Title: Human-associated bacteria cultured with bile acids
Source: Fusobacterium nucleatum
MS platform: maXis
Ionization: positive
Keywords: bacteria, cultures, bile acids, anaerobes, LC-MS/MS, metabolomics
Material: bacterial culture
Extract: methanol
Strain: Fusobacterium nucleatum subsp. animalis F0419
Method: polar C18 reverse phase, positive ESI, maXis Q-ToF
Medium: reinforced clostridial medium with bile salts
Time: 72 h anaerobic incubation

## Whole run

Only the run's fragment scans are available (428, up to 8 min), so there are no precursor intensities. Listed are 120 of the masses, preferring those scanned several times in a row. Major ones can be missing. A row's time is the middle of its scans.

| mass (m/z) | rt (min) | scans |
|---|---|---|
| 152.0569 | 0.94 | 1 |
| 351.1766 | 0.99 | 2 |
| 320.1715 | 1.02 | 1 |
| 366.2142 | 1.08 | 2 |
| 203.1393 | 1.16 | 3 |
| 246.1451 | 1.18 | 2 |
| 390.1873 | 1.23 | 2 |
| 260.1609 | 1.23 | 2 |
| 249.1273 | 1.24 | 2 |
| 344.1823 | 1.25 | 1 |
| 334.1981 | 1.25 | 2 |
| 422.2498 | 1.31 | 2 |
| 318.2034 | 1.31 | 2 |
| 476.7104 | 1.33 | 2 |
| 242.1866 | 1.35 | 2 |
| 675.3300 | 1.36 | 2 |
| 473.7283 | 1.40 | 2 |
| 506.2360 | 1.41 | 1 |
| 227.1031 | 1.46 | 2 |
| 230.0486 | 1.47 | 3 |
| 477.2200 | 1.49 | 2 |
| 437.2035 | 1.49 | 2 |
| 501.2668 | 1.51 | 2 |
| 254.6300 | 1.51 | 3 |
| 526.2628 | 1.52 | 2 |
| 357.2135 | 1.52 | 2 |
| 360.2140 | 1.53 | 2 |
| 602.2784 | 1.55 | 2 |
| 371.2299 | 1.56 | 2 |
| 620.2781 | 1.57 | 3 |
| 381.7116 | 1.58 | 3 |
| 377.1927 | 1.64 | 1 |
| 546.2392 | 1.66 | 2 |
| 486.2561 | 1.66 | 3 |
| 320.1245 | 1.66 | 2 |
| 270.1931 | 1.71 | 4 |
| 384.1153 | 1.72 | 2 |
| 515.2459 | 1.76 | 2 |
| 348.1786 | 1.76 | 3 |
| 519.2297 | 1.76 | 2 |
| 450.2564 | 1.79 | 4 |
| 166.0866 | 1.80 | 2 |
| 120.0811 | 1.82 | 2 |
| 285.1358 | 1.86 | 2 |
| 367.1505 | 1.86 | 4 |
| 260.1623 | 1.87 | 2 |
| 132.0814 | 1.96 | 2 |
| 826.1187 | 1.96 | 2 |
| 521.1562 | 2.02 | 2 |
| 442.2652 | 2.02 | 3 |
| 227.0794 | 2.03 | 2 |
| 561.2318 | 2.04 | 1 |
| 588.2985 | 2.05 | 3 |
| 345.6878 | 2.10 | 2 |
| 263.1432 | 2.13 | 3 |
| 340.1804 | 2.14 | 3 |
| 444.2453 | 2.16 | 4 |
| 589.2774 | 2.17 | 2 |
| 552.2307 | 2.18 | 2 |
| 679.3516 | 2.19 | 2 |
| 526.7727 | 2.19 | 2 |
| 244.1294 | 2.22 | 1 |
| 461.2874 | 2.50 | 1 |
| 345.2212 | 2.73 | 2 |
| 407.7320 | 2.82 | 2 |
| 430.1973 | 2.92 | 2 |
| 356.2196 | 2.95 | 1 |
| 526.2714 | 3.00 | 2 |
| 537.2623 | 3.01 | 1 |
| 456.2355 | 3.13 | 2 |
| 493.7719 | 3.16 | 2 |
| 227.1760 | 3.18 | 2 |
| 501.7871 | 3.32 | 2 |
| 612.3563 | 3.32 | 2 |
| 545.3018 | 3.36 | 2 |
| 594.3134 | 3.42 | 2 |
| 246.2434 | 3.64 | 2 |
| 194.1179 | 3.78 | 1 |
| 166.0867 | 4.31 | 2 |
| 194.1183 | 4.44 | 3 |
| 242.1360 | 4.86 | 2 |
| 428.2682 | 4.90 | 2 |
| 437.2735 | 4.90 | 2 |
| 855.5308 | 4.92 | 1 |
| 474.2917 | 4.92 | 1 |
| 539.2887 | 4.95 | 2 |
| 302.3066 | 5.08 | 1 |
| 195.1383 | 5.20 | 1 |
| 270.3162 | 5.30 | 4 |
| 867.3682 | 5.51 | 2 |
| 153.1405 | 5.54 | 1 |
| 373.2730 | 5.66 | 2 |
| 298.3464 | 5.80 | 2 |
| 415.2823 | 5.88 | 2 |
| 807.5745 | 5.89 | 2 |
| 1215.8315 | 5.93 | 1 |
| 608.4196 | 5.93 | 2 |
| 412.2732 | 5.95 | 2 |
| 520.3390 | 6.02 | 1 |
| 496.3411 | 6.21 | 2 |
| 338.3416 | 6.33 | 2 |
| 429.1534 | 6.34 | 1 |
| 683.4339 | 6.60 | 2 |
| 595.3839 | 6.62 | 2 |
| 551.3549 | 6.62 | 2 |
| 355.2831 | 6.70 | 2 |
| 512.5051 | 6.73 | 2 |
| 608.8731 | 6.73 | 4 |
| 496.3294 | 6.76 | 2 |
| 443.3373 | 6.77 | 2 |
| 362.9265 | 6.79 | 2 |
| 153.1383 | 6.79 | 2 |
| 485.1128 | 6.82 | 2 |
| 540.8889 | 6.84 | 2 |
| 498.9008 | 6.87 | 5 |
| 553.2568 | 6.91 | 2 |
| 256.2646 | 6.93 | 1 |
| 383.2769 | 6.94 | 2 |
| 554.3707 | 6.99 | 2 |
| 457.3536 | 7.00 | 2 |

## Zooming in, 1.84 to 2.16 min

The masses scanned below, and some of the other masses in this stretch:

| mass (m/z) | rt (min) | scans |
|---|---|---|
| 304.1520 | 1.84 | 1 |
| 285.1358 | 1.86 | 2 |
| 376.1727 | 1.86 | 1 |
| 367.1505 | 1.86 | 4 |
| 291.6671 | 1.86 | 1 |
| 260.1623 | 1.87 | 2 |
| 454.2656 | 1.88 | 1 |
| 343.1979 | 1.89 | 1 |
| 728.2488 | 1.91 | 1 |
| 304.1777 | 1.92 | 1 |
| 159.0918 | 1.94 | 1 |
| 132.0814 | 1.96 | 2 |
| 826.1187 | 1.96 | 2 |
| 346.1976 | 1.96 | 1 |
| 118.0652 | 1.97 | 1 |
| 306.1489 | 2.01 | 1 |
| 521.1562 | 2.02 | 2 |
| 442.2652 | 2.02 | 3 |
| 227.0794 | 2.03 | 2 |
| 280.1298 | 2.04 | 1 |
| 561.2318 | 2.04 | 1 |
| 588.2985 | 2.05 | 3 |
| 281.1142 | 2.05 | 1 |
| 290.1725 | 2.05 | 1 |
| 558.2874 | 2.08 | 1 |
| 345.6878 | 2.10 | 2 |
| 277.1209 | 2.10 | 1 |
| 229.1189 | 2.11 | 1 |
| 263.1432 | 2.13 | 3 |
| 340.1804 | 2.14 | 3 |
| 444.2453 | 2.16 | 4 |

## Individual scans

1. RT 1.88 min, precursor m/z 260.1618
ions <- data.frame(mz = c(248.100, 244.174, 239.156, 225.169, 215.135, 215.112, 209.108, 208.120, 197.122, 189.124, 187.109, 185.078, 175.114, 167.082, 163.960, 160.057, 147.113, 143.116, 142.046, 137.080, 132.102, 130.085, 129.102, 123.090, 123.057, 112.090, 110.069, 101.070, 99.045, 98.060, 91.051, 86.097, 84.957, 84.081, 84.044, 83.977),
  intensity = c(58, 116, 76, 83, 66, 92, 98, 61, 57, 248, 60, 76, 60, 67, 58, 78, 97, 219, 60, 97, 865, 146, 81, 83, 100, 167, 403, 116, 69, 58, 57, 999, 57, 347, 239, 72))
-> Likely formula C11H21N3O4 ([M+H]+, ion C11H22N3O4+). This scan alone may not settle the call. (p = 0.86).
Structure candidates for C11H21N3O4 [M+H]+, most likely first: Gly-Ala-Ile, CCC(C)C(NC(=O)C(C)NC(=O)CN)C(=O)O (0.04) | Ala-Gly-Ile, CCC(C)C(NC(=O)CNC(=O)C(C)N)C(=O)O (0.03) | Gly-Ile-Ala, CCC(C)C(NC(=O)CN)C(=O)NC(C)C(=O)O (0.03) | something else (0.90)
Peak formulas, by exact mass: 189.124 C8H17N2O3+ | 167.082 C8H11N2O2+ | 147.113 C6H15N2O2+ | 132.102 C6H14NO2+ | 129.102 C6H13N2O+ | 98.060 C5H8NO+ | 91.051 C2H7N2O2+ | 86.097 C5H12N+ | 84.081 C5H10N+ | 84.044 C4H6NO+

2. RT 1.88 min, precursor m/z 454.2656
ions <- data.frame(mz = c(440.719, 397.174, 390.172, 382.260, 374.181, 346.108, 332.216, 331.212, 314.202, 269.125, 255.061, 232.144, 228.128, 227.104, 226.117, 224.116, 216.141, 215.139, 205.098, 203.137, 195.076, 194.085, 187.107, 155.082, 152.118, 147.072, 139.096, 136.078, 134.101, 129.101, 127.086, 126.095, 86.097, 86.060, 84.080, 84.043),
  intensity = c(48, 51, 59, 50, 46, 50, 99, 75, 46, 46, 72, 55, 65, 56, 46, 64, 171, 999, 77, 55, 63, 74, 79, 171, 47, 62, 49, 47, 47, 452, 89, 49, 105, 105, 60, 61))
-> Likely formula C21H35N5O6 ([M+H]+, ion C21H36N5O6+). (p = 0.89). Likely class: Polypeptides. This scan alone may not settle the call.
Structure candidates for C21H35N5O6 [M+H]+, most likely first: CC(C)C(NC(=O)C1CCCN1C(=O)C(CCCCN)NC(=O)C1CCC(=O)N1)C(=O)O (in silico) (0.18) | something else (0.82)
Peak formulas, by exact mass: 374.181 C18H24N5O4+ | 314.202 C10H28N5O6+ | 269.125 C11H17N4O4+ | 255.061 C10H11N2O6+ | 232.144 C13H18N3O+ | 215.139 C10H19N2O3+ | 205.098 C11H13N2O2+ | 195.076 C9H11N2O3+ | 155.082 C7H11N2O2+ | 152.118 C8H14N3+ | 127.086 C6H11N2O+ | 86.097 C5H12N+ | 86.060 C4H8NO+

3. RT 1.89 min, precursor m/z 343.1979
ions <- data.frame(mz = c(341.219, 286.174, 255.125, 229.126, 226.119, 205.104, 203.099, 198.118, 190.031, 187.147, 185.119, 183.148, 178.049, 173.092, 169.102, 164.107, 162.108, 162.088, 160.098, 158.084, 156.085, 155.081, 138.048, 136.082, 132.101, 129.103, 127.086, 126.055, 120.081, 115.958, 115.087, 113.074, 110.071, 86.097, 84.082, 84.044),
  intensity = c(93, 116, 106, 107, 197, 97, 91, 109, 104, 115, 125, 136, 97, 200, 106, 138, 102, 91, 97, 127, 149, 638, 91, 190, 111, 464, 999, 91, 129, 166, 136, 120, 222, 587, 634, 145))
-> Ion formula probably C15H27N4O5+. This scan alone may not settle the call. (p = 0.75).
Peak formulas, by exact mass: 255.125 C14H15N4O+ | 226.119 C10H16N3O3+ | 185.119 C13H15N+• | 173.092 C7H13N2O3+ | 169.102 C13H13+ | 164.107 C10H14NO+ | 162.088 C5H12N3O3+ | 158.084 C10H10N2+• | 155.081 C7H11N2O2+ | 127.086 C6H11N2O+ | 126.055 C6H8NO2+ | 120.081 C8H10N+ | 115.087 C5H11N2O+ | 110.071 C5H8N3+ | 86.097 C5H12N+ | 84.044 C4H6NO+

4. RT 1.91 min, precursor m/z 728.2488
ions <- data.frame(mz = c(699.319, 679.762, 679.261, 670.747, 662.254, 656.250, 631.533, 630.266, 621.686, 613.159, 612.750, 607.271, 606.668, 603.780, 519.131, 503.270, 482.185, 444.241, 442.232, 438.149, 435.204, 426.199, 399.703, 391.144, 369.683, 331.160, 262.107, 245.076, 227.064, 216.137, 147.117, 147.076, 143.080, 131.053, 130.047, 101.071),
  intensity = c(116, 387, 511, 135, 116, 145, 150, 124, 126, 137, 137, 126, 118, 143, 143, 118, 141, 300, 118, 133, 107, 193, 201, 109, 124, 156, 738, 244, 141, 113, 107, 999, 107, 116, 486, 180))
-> By mass alone: 147.117 C11H15+, 147.076 C5H11N2O3+, 101.071 C4H9N2O+.

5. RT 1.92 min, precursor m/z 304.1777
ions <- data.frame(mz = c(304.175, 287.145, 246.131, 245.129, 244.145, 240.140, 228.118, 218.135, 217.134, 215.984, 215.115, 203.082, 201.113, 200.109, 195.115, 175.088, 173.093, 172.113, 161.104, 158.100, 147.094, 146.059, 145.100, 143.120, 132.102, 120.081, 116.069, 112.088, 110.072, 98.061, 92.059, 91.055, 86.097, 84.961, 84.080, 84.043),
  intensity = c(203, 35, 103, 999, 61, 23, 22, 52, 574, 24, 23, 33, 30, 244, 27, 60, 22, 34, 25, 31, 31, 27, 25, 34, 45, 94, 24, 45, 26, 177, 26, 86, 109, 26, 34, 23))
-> Likely N=C(N)NCCCC1NC(=O)C(Cc2ccccc2)NC1=O or a close isomer (C15H21N5O2, [M+H]+). (p = 0.73). Likely class: Carboxylic acids and derivatives.
Peak formulas, by exact mass: 304.175 precursor | 245.129 C14H17N2O2+ | 244.145 C14H18N3O+ | 217.134 C13H17N2O+ | 132.102 C6H14NO2+ | 120.081 C8H10N+ | 98.061 C5H8NO+ | 91.055 C7H7+ | 86.097 C5H12N+

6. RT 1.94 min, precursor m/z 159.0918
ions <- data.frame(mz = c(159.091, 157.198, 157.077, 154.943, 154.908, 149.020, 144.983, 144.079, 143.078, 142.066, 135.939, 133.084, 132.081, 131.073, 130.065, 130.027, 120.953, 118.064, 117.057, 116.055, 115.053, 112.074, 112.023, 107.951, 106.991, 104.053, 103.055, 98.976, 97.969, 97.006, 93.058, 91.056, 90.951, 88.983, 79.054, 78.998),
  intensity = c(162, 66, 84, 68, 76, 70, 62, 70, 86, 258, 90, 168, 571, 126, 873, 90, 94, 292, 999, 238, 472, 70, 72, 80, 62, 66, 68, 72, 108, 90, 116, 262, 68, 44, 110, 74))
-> Likely formula C10H10N2 ([M+H]+, ion C10H11N2+). (p = 0.90). Likely class: Indoles and derivatives.
Structure candidates for C10H10N2 [M+H]+, most likely first: 1,2,3,4-tetrahydropyrrolo[2,3-b]indole, c1ccc2c3c([nH]c2c1)NCC3 (0.39) | 3-(aziridin-2-yl)-1H-indole, c1ccc2c(C3CN3)c[nH]c2c1 (0.10) | 2-(1H-indol-3-yl)ethanimine, N=CCc1c[nH]c2ccccc12 (0.06) | something else (0.45)
Peak formulas, by exact mass: 159.091 precursor | 132.081 C9H10N+ | 131.073 C9H9N+• | 130.065 C9H8N+ | 118.064 C8H8N+ | 117.057 C8H7N+• | 103.055 C8H7+ | 93.058 C6H7N+• | 79.054 C6H7+

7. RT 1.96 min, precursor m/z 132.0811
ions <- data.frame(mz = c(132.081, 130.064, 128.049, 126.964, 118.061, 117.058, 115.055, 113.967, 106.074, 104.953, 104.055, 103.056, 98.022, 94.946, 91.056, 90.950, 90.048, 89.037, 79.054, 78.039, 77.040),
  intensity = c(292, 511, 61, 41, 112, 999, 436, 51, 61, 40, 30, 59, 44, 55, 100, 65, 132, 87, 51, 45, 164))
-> Composition C9H10N+; not identified further. This scan alone may not settle the call.

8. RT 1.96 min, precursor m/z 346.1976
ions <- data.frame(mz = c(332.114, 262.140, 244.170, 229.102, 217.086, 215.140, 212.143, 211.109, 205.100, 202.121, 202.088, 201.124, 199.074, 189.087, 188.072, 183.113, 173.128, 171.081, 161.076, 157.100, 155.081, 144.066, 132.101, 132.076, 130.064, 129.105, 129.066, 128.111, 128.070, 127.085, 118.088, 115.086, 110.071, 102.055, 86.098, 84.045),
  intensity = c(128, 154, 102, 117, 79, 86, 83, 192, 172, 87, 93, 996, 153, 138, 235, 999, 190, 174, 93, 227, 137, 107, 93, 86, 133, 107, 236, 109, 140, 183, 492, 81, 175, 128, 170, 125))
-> Ion formula probably C15H28N3O6+. (p = 0.79).
Structure candidates for C15H27N3O6 [M+H]+, most likely first: Leu-Asp-Val, CC(C)CC(N)C(=O)NC(CC(=O)O)C(=O)NC(C(=O)O)C(C)C (0.14) | Asp-Ile-Val, CCC(C)C(NC(=O)C(N)CC(=O)O)C(=O)NC(C(=O)O)C(C)C (0.13) | Glu-Val-Val, CC(C)C(NC(=O)C(NC(=O)C(N)CCC(=O)O)C(C)C)C(=O)O (0.07) | Asp-Leu-Val, CC(C)CC(NC(=O)C(N)CC(=O)O)C(=O)NC(C(=O)O)C(C)C (0.06) | Ile-Asp-Val, CCC(C)C(N)C(=O)NC(CC(=O)O)C(=O)NC(C(=O)O)C(C)C (0.04) | something else (0.56)
Peak formulas, by exact mass: 262.140 C10H20N3O5+ | 217.086 C13H13O3+ | 215.140 C10H19N2O3+ | 211.109 C10H15N2O3+ | 201.124 C9H17N2O3+ | 189.087 C7H13N2O4+ | 188.072 C11H10NO2+ | 183.113 C9H15N2O2+ | 173.128 C8H17N2O2+ | 171.081 C12H11O+ | 157.100 C12H13+ | 155.081 C7H11N2O2+ | 144.066 C6H10NO3+ | 132.101 C6H14NO2+ | 132.076 C4H10N3O2+ | 130.064 C9H8N+ | 129.066 C5H9N2O2+ | 128.070 C6H10NO2+ | 115.086 C5H11N2O+ | 110.071 C5H8N3+ | 102.055 C4H8NO2+ | 84.045 C4H6NO+

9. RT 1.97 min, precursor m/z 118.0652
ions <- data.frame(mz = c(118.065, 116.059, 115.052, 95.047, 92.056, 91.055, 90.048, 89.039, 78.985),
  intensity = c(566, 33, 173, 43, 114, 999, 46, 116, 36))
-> Composition C8H8N+; not identified further. This scan alone may not settle the call. (p = 0.98).
Peak formulas, by exact mass: 91.055 C7H7+ | 89.039 C7H5+

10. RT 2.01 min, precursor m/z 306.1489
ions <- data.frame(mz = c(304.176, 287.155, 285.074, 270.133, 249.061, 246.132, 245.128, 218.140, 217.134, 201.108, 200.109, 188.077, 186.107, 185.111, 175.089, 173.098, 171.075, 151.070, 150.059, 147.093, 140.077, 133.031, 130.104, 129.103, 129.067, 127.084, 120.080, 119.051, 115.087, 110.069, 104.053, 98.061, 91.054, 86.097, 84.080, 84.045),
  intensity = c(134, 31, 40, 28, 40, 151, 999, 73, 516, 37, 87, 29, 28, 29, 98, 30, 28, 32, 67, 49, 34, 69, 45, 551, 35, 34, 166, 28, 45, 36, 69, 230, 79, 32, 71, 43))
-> Ion formula probably C12H24N3O4S+. This scan alone may not settle the call.

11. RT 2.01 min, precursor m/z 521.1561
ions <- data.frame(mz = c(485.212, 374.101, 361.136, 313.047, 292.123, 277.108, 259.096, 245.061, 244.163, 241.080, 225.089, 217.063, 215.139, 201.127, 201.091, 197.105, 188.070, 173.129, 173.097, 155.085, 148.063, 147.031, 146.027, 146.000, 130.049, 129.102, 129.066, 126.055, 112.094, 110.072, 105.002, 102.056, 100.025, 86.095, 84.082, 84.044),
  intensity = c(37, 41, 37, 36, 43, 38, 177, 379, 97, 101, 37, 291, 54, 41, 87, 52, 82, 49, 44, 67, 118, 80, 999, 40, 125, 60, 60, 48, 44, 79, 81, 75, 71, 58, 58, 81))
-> By mass alone: 155.085 C12H11+, 130.049 C5H8NO3+, 129.066 C5H9N2O2+, 84.082 C5H10N+, 84.044 C4H6NO+.

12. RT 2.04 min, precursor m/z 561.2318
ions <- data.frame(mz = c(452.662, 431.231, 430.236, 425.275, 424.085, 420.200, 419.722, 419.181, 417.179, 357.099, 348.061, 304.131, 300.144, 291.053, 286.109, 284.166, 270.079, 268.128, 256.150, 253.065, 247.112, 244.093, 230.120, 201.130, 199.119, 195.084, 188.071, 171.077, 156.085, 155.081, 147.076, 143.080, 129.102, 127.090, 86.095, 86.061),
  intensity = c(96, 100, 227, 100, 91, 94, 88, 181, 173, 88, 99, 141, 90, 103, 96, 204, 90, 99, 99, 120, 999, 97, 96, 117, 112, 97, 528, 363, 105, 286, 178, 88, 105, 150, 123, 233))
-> Tentatively phosphoramidon, CC(C)CC(NP(=O)(O)OC1OC(C)C(O)C(O)C1O)C(=O)NC(Cc1c[nH]c2ccccc12)C(=O)O or a related isomer (C23H34N3O10P, [M+NH4]+). This scan alone may not settle the call. (p = 0.52).
Peak formulas, by exact mass: 431.231 C20H36N2O6P+ | 430.236 C21H37NO6P+ | 425.275 C21H37N4O5+ | 300.144 C14H22NO6+ | 284.166 C18H22NO2+ | 268.128 C12H18N3O4+ | 256.150 C8H22N3O6+ | 244.093 C9H14N3O5+ | 199.119 C8H15N4O2+ | 188.071 C11H10NO2+ | 155.081 C7H11N2O2+ | 147.076 C5H11N2O3+ | 129.102 C6H13N2O+ | 86.061 C4H8NO+

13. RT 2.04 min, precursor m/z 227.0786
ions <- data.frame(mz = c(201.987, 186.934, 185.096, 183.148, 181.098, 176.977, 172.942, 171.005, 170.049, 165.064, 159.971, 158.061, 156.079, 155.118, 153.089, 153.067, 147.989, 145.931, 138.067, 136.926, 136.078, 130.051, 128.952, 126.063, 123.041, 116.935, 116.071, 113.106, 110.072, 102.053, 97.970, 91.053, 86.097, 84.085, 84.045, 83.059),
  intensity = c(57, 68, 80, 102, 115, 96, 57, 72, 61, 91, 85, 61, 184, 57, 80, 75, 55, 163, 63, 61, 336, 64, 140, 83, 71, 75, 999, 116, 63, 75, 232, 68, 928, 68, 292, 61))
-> By mass alone: 116.071 C5H10NO2+, 86.097 C5H12N+, 84.045 C4H6NO+.

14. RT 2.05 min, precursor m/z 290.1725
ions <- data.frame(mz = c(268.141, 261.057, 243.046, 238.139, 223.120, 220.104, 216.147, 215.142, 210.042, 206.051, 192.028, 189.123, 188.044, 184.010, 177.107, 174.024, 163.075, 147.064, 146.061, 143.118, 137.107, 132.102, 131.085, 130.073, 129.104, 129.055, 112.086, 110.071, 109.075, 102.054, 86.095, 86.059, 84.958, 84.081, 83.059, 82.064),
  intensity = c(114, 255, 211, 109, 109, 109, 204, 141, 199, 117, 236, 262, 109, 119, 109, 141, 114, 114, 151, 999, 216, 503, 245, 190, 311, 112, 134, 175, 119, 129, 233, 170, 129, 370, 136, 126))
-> Ion formula probably C12H24N3O5+. This scan alone may not settle the call. (p = 0.89).
Structure candidates for C12H23N3O5 [M+H]+, most likely first: Thr-Gly-Ile, CCC(C)C(NC(=O)CNC(=O)C(N)C(C)O)C(=O)O (0.12) | Thr-Gly-Leu, CC(C)CC(NC(=O)CNC(=O)C(N)C(C)O)C(=O)O (0.10) | Gly-Thr-Leu, CC(C)CC(NC(=O)C(NC(=O)CN)C(C)O)C(=O)O (0.04) | something else (0.74)
Peak formulas, by exact mass: 238.139 C8H20N3O5+ | 189.123 C8H17N2O3+ | 188.044 C6H8N2O5+• | 163.075 C10H11O2+ | 147.064 C6H11O4+ | 146.061 C9H8NO+ | 143.118 C7H15N2O+ | 137.107 C8H13N2+ | 132.102 C6H14NO2+ | 131.085 C10H11+ | 129.055 C6H9O3+ | 112.086 C5H10N3+ | 110.071 C5H8N3+ | 109.075 C6H9N2+ | 102.054 C4H8NO2+ | 86.059 C4H8NO+ | 84.081 C5H10N+

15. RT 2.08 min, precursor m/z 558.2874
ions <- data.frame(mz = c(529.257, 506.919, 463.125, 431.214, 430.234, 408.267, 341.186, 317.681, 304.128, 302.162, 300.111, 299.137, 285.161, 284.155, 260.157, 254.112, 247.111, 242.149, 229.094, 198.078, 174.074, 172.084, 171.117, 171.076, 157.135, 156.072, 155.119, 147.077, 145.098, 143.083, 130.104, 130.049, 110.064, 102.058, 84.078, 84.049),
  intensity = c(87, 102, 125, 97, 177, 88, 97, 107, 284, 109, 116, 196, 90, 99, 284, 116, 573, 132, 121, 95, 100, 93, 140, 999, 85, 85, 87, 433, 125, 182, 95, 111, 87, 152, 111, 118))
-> Likely formula C23H39N7O9 ([M+H]+, ion C23H40N7O9+). This scan alone may not settle the call. (p = 0.89).
Peak formulas, by exact mass: 431.214 C18H31N4O8+ | 430.234 C21H30N6O4+• | 341.186 C20H25N2O3+ | 304.128 C15H18N3O4+ | 302.162 C15H20N5O2+ | 285.161 C17H21N2O2+ | 247.111 C18H15O+ | 242.149 C11H20N3O3+ | 198.078 C10H8N5+ | 171.117 C13H15+ | 171.076 C7H11N2O3+ | 147.077 C5H11N2O3+ | 130.049 C5H8NO3+

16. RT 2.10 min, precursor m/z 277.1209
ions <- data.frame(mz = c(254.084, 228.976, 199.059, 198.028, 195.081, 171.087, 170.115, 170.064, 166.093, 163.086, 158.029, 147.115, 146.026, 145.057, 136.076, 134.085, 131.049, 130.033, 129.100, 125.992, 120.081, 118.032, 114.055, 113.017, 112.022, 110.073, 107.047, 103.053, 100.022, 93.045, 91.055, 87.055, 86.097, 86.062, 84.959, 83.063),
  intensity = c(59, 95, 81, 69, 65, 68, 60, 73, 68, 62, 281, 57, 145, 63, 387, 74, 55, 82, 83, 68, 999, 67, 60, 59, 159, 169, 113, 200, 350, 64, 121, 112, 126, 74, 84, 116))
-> By mass alone: 136.076 C8H10NO+, 120.081 C8H10N+, 114.055 C5H8NO2+, 103.053 C8H7+, 93.045 C5H5N2+, 91.055 C7H7+, 87.055 C3H7N2O+, 86.097 C5H12N+.

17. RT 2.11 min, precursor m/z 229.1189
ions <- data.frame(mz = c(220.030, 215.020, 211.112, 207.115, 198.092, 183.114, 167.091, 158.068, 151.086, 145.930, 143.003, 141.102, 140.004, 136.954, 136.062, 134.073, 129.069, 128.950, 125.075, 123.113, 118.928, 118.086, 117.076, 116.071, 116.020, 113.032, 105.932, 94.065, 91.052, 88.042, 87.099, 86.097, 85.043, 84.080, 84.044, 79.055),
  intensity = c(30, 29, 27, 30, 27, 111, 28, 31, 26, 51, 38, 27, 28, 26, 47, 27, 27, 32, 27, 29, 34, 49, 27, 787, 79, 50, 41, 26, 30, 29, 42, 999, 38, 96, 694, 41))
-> Likely formula C10H16N2O4 ([M+H]+, ion C10H17N2O4+). (p = 0.76). Likely class: Carboxylic acids and derivatives.
Peak formulas, by exact mass: 118.086 C5H12NO2+ | 116.071 C5H10NO2+ | 86.097 C5H12N+ | 84.080 C5H10N+ | 84.044 C4H6NO+

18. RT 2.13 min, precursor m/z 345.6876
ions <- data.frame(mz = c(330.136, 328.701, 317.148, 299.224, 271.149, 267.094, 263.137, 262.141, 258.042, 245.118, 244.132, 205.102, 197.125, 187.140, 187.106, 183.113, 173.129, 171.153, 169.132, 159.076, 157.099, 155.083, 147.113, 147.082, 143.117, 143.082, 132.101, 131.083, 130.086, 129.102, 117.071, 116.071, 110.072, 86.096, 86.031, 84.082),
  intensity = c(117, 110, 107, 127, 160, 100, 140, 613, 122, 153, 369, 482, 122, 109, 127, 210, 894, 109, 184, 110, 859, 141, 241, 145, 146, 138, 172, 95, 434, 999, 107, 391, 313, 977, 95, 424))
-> By mass alone: 116.071 C5H10NO2+, 86.096 C5H12N+, 84.082 C5H10N+.

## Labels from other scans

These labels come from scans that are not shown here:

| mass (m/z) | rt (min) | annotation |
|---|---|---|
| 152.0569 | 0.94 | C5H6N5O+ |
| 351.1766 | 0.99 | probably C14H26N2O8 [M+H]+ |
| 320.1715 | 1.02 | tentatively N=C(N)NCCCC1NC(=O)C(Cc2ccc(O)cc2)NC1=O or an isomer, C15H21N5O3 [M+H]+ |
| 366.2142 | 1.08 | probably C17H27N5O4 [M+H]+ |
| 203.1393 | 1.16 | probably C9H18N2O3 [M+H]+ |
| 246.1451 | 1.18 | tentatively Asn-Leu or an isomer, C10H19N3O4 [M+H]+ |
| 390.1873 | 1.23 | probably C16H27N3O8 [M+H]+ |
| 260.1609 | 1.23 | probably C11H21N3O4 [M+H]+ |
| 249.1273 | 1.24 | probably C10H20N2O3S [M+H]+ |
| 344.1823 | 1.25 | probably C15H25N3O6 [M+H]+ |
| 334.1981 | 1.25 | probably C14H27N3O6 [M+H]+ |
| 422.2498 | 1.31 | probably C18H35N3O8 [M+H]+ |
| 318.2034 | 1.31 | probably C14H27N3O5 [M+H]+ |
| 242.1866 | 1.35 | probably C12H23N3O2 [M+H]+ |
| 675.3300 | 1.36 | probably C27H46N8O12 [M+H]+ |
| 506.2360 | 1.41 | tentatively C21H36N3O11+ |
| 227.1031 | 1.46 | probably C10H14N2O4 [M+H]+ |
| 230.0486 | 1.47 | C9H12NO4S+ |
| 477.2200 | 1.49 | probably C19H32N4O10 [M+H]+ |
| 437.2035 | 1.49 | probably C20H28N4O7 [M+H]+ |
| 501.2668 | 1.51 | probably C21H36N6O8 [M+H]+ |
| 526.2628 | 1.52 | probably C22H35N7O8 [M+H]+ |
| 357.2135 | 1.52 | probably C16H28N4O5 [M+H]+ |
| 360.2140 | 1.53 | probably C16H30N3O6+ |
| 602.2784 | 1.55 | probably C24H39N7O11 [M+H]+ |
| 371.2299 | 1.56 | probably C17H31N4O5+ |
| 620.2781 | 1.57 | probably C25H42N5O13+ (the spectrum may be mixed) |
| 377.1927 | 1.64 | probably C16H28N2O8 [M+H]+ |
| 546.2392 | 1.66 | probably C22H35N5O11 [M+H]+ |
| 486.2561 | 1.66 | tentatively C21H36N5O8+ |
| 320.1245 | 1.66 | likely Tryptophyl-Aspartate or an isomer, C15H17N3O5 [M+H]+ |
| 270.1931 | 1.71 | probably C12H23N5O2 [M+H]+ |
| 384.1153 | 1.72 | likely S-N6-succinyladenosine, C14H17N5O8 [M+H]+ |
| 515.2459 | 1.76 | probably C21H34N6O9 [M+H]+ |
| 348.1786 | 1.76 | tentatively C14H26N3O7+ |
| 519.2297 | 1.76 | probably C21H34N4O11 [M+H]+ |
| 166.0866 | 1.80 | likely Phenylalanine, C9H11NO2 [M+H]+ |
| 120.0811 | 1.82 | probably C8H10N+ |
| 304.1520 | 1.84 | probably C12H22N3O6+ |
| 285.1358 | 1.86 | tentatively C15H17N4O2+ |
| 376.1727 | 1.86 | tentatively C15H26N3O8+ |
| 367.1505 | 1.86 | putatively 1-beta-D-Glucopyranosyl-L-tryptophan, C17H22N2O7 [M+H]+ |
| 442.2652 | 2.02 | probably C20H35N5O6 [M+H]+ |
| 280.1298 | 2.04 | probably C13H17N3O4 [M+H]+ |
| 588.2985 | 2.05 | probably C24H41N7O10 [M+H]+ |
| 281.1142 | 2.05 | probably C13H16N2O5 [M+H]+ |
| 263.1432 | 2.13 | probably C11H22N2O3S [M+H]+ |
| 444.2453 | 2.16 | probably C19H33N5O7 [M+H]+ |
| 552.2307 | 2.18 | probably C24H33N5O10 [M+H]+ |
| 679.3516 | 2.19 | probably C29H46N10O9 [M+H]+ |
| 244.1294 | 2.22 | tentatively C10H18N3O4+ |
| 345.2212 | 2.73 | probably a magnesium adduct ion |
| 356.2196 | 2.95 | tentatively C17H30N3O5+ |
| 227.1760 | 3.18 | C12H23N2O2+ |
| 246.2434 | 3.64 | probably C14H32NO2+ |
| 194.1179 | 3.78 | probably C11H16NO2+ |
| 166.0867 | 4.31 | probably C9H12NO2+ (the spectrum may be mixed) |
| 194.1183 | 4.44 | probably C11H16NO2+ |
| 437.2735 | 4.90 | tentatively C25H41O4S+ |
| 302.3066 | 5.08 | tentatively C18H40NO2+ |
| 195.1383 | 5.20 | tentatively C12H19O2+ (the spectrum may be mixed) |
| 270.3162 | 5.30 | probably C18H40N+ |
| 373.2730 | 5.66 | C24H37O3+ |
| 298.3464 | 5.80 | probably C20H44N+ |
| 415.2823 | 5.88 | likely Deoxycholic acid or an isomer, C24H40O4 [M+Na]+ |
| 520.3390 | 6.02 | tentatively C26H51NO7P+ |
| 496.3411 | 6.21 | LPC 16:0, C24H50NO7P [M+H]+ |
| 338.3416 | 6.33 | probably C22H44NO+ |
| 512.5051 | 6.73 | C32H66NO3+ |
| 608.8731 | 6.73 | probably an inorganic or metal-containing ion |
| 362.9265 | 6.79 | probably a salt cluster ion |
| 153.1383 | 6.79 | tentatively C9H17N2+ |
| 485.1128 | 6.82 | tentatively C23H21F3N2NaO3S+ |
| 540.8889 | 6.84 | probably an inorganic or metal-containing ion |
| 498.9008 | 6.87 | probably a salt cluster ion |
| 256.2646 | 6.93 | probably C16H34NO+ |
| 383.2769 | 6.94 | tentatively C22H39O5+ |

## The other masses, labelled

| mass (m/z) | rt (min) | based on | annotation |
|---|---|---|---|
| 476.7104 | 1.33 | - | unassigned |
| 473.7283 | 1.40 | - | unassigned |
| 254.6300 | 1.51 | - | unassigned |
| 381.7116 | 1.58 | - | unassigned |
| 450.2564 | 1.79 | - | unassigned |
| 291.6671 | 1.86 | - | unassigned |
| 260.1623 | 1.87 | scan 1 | probably C11H21N3O4 [M+H]+ |
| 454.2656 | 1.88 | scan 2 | probably C21H35N5O6 [M+H]+ |
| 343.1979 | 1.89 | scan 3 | tentatively C15H27N4O5+ |
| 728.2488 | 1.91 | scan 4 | unassigned |
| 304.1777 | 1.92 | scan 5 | likely N=C(N)NCCCC1NC(=O)C(Cc2ccccc2)NC1=O or an isomer, C15H21N5O2 [M+H]+ |
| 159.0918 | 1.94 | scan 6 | probably C10H10N2 [M+H]+ |
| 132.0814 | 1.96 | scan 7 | probably C9H10N+ |
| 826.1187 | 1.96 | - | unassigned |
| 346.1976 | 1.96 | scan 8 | tentatively C15H28N3O6+ |
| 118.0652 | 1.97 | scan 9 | probably C8H8N+ |
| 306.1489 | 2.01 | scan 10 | tentatively C12H24N3O4S+ |
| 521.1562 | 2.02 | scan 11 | unassigned |
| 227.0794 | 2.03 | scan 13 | unassigned |
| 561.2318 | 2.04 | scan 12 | tentatively phosphoramidon or an isomer, C23H34N3O10P [M+NH4]+ |
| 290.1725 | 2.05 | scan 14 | tentatively C12H24N3O5+ |
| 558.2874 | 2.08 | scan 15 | probably C23H39N7O9 [M+H]+ |
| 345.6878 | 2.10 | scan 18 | unassigned |
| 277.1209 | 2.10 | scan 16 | unassigned |
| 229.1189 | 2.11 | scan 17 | probably C10H16N2O4 [M+H]+ |
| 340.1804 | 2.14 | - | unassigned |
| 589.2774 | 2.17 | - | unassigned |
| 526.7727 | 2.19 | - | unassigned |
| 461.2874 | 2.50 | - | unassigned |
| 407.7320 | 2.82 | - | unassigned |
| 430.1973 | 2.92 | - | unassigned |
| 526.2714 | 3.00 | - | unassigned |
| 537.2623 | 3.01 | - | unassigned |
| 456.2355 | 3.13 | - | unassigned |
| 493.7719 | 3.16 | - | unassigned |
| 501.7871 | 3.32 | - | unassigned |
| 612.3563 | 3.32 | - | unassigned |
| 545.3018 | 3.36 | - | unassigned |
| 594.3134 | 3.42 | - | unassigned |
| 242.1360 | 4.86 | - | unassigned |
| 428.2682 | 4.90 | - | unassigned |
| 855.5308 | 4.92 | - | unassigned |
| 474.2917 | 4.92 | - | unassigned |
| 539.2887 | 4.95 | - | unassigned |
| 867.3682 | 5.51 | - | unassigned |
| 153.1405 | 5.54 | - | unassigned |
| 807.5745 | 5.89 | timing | probably [2M+Na]+ of the molecule that gives 415.2823 (likely Deoxycholic acid or an isomer) |
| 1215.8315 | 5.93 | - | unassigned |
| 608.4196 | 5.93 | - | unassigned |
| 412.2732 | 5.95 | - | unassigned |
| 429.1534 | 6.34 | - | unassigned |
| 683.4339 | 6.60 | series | probably an ethoxylated polymer, in a series 44.026 Da apart in neutral mass |
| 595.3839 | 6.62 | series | probably an ethoxylated polymer, in a series 44.026 Da apart in neutral mass |
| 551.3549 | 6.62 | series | probably an ethoxylated polymer, in a series 44.026 Da apart in neutral mass |
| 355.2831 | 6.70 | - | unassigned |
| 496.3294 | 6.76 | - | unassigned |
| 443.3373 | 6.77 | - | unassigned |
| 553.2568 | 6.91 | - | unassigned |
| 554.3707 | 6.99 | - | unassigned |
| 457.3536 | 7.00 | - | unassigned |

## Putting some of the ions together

- At 5.88 min, 2 masses probably come from one molecule, likely Deoxycholic acid or an isomer (C24H40O4): 415.2823 [M+Na]+ and 807.5745 [2M+Na]+.